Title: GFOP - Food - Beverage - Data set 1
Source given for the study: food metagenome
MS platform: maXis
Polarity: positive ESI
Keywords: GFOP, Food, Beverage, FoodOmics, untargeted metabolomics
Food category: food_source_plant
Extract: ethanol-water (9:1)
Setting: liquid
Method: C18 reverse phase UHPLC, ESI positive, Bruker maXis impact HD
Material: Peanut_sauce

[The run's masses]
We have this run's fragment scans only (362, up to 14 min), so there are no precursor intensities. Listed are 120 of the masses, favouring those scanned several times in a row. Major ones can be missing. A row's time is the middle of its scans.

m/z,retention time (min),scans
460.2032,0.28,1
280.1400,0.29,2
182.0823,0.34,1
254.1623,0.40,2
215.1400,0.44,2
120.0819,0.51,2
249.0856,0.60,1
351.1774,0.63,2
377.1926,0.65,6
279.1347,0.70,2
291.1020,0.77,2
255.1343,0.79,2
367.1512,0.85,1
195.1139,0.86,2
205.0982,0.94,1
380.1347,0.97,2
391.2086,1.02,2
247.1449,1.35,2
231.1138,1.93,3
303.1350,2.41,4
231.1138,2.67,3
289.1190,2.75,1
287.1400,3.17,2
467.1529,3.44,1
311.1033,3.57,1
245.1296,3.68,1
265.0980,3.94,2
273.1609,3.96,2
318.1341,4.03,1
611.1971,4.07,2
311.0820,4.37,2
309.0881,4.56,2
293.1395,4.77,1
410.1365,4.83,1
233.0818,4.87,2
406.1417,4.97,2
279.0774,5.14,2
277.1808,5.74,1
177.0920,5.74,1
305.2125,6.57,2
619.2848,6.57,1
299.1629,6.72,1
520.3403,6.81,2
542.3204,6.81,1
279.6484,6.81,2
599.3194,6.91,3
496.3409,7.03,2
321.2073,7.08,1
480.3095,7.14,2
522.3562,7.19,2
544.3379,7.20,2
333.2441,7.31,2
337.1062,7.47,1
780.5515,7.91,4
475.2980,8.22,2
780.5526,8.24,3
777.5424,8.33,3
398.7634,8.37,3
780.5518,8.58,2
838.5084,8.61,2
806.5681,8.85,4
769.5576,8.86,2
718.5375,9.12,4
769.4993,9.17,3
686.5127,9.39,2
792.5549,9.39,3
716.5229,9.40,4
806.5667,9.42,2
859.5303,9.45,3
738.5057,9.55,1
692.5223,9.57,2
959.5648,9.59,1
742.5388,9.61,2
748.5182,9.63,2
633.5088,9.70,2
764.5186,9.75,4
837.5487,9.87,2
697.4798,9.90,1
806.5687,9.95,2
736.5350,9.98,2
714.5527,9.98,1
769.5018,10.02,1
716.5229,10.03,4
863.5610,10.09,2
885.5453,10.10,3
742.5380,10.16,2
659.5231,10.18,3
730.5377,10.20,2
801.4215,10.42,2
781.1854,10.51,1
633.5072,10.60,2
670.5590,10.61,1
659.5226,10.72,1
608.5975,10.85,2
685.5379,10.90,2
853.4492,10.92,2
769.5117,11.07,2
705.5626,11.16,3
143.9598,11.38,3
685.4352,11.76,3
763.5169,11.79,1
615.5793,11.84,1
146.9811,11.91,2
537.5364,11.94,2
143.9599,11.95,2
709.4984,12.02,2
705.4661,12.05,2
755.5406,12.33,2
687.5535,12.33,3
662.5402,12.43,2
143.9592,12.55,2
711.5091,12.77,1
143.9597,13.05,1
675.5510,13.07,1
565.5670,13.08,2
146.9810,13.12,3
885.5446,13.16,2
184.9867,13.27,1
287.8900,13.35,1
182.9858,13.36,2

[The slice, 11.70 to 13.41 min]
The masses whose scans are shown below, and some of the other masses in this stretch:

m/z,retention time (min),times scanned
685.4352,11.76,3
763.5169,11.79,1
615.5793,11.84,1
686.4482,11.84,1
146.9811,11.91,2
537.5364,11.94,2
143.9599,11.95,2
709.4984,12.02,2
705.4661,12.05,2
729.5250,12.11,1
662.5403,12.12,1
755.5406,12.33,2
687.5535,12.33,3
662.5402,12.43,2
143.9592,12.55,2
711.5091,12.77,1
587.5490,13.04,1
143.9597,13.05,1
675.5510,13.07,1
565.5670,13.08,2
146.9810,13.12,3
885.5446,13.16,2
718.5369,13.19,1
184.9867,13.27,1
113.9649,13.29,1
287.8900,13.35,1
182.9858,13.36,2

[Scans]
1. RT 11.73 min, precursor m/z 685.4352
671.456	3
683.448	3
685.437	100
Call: Tentative composition C42H63NaO4P+. Another ion of the same compound would help confirm this.

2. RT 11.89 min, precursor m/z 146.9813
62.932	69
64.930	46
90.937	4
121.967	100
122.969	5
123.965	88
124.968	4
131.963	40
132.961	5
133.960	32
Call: Likely inorganic or metal-containing ion. (p = 0.80)

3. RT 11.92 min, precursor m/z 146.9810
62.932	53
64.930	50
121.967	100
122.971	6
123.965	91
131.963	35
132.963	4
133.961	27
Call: Likely inorganic or metal-containing ion. (p = 0.80)

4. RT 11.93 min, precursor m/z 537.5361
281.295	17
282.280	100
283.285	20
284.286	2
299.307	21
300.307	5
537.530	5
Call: [M+H]+ of C34H68N2O2; a weak lead is N-[2-(hexadecanoylamino)ethyl]hexadecanamide, CCCCCCCCCCCCCCCC(=O)NCCNC(=O)CCCCCCCCCCCCCCC or something close to it. (p = 0.68). Class: Fatty Acyls.
Fragment ions: 299.307 C18H39N2O+ | 282.280 C18H36NO+ | 281.295 C18H37N2+

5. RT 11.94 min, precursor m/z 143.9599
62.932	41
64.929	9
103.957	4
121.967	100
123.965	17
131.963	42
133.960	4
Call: Likely inorganic or metal-containing ion. (p = 0.80)

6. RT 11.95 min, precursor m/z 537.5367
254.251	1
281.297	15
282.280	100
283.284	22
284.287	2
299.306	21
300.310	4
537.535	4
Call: [M+H]+ of C34H68N2O2; a weak lead is N-[2-(hexadecanoylamino)ethyl]hexadecanamide, CCCCCCCCCCCCCCCC(=O)NCCNC(=O)CCCCCCCCCCCCCCC or something close to it. (p = 0.68). Class: Fatty Acyls.
Fragment ions: 537.535 precursor | 299.306 C18H39N2O+ | 282.280 C18H36NO+ | 281.297 C18H37N2+

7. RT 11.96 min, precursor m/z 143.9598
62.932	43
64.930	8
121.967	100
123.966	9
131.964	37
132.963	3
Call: Likely inorganic or metal-containing ion. (p = 0.80)

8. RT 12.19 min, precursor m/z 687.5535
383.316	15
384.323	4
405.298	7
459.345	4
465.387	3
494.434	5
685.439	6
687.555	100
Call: Ion C41H76NaO6+, likely [M+Na]+ of C41H76O6; structure open. (p = 0.75).
Fragment ions: 687.555 precursor | 405.298 C23H42NaO4+

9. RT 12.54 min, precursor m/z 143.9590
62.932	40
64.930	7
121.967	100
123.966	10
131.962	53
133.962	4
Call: Likely inorganic or metal-containing ion. (p = 0.80)

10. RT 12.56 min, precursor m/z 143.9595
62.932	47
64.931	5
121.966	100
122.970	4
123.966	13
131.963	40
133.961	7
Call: Likely inorganic or metal-containing ion. (p = 0.80)

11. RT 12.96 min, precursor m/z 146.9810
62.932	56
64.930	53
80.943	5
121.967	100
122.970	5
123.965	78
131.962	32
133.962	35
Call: Likely inorganic or metal-containing ion. (p = 0.80)

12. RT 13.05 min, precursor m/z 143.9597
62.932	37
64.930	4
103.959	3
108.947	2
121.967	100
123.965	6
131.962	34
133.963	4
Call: Likely inorganic or metal-containing ion. (p = 0.80)

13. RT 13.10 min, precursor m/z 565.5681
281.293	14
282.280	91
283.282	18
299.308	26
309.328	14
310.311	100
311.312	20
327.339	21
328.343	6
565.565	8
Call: [M+H]+ of C36H72N2O2; a weak lead is N-[2-(hexadecanoylamino)ethyl]octadecanamide, CCCCCCCCCCCCCCCCCC(=O)NCCNC(=O)CCCCCCCCCCCCCCC or something close to it. (p = 0.64). Class: Fatty Acyls.
Fragment ions: 565.565 precursor | 327.339 C20H43N2O+ | 310.311 C20H40NO+ | 309.328 C20H41N2+ | 299.308 C18H39N2O+ | 282.280 C18H36NO+

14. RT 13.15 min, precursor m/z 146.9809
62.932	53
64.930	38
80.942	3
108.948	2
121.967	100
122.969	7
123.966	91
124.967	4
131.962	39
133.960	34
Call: Likely inorganic or metal-containing ion. (p = 0.80)

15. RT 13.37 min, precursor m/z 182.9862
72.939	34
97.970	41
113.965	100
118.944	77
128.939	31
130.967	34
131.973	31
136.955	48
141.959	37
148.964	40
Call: Likely inorganic or metal-containing ion. (p = 0.80)

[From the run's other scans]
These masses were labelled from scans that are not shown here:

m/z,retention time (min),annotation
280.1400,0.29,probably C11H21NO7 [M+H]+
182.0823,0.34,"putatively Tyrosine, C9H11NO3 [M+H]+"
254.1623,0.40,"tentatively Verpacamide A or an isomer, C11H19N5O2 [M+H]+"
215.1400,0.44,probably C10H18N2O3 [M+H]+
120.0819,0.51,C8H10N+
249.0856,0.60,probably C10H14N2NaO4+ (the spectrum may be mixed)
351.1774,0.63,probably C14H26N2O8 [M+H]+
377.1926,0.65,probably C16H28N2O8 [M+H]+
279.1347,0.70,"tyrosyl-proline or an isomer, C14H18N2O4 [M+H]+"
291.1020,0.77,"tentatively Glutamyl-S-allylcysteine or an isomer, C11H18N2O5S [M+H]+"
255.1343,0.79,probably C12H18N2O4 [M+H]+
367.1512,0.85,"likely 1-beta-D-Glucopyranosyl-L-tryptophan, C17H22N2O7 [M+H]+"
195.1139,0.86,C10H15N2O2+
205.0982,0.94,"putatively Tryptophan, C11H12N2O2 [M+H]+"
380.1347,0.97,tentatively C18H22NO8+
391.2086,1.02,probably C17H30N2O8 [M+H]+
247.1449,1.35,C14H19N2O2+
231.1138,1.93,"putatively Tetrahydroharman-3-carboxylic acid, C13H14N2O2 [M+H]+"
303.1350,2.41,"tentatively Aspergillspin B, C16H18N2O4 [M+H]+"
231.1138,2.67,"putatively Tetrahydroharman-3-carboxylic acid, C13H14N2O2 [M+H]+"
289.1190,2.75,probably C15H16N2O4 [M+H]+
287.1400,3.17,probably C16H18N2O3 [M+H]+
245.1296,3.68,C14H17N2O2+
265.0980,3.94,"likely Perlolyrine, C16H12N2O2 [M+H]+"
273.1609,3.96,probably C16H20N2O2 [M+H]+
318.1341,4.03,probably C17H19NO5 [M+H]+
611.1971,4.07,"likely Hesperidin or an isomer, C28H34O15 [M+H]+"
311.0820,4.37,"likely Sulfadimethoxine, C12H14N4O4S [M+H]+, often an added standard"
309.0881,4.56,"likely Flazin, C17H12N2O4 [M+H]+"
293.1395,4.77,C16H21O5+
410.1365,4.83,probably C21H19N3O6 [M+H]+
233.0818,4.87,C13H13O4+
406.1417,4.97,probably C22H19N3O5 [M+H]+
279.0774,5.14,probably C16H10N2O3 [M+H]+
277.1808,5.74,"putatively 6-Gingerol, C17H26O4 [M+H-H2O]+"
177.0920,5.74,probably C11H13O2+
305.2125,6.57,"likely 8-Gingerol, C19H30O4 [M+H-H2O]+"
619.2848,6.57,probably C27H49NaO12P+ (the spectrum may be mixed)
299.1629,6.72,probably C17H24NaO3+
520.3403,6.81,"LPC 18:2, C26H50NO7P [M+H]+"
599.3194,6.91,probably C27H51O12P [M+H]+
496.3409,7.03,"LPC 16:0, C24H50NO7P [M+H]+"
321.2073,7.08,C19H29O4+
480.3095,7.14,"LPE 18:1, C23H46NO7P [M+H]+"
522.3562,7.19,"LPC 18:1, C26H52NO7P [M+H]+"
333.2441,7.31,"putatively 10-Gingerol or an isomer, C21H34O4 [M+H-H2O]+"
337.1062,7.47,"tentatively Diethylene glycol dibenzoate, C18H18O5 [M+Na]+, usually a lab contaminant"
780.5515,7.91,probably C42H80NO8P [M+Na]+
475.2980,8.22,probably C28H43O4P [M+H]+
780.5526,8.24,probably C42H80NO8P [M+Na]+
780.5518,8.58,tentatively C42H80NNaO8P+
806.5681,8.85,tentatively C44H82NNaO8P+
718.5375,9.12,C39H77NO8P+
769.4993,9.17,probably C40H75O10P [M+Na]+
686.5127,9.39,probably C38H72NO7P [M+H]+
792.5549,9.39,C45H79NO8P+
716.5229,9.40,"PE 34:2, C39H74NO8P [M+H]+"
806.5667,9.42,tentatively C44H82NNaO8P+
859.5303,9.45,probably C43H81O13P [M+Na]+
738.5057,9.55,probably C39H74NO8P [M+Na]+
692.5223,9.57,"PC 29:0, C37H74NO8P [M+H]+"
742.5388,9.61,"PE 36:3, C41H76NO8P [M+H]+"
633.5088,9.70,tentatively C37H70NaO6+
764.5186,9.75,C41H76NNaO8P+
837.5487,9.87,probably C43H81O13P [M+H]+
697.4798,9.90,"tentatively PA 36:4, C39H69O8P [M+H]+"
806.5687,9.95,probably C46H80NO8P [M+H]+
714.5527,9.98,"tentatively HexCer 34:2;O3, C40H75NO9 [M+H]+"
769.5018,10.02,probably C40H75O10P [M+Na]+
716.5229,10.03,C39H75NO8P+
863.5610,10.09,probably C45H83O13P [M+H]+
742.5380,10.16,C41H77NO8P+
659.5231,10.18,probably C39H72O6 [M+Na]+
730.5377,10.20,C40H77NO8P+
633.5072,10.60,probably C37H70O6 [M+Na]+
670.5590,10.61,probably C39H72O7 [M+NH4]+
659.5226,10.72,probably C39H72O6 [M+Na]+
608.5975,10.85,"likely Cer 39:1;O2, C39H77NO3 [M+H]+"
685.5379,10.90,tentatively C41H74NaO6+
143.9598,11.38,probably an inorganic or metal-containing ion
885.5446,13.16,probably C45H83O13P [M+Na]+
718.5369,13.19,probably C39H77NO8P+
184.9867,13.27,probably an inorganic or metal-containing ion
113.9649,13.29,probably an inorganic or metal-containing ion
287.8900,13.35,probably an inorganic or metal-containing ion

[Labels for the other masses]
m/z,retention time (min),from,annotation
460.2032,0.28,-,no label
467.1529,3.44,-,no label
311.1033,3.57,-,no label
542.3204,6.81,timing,probably [M+Na]+ of the molecule that gives 520.3403 (LPC 18:2)
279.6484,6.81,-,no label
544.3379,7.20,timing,probably [M+Na]+ of the molecule that gives 522.3562 (LPC 18:1)
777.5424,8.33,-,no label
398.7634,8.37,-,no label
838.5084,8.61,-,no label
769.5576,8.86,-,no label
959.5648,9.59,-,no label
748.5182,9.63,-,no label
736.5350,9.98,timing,probably [M+Na]+ of the molecule that gives 714.5527 (tentatively HexCer 34:2;O3)
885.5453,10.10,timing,probably [M+Na]+ of the molecule that gives 863.5610 (C45H83O13P)
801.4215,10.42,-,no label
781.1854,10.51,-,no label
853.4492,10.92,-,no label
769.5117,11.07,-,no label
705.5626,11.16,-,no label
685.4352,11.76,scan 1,tentatively C42H63NaO4P+
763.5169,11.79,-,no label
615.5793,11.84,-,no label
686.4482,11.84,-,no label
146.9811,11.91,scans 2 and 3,probably an inorganic or metal-containing ion
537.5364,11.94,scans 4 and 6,"tentatively N-[2-(hexadecanoylamino)ethyl]hexadecanamide or an isomer, C34H68N2O2 [M+H]+, usually a lab contaminant"
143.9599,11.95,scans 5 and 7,probably an inorganic or metal-containing ion
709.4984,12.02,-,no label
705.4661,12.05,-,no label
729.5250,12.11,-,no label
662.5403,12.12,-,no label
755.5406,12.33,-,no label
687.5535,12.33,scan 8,probably C41H76O6 [M+Na]+
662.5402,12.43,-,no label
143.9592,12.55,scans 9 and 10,probably an inorganic or metal-containing ion
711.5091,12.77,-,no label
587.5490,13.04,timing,"probably [M+Na]+ of the molecule that gives 565.5670 (tentatively N-[2-(hexadecanoylamino)ethyl]octadecanamide or an isomer), usually a lab contaminant"
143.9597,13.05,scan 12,probably an inorganic or metal-containing ion
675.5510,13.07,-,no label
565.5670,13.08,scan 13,"tentatively N-[2-(hexadecanoylamino)ethyl]octadecanamide or an isomer, C36H72N2O2 [M+H]+, usually a lab contaminant"
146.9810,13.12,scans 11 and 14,probably an inorganic or metal-containing ion
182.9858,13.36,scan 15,probably an inorganic or metal-containing ion

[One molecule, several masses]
- At 6.81 min, 2 masses probably come from one molecule, LPC 18:2 (C26H50NO7P): 520.3403 [M+H]+ and 542.3204 [M+Na]+.
- At 7.19 min, 2 masses probably come from one molecule, LPC 18:1 (C26H52NO7P): 522.3562 [M+H]+ and 544.3379 [M+Na]+.
- At 9.98 min, 2 masses probably come from one molecule, tentatively HexCer 34:2;O3 (C40H75NO9): 714.5527 [M+H]+ and 736.5350 [M+Na]+.
- At 10.09 min, 2 masses probably come from one molecule, C45H83O13P: 863.5610 [M+H]+ and 885.5453 [M+Na]+.
- At 13.08 min, 2 masses probably come from one molecule, tentatively N-[2-(hexadecanoylamino)ethyl]octadecanamide or an isomer (C36H72N2O2), usually a lab contaminant: 565.5670 [M+H]+ and 587.5490 [M+Na]+.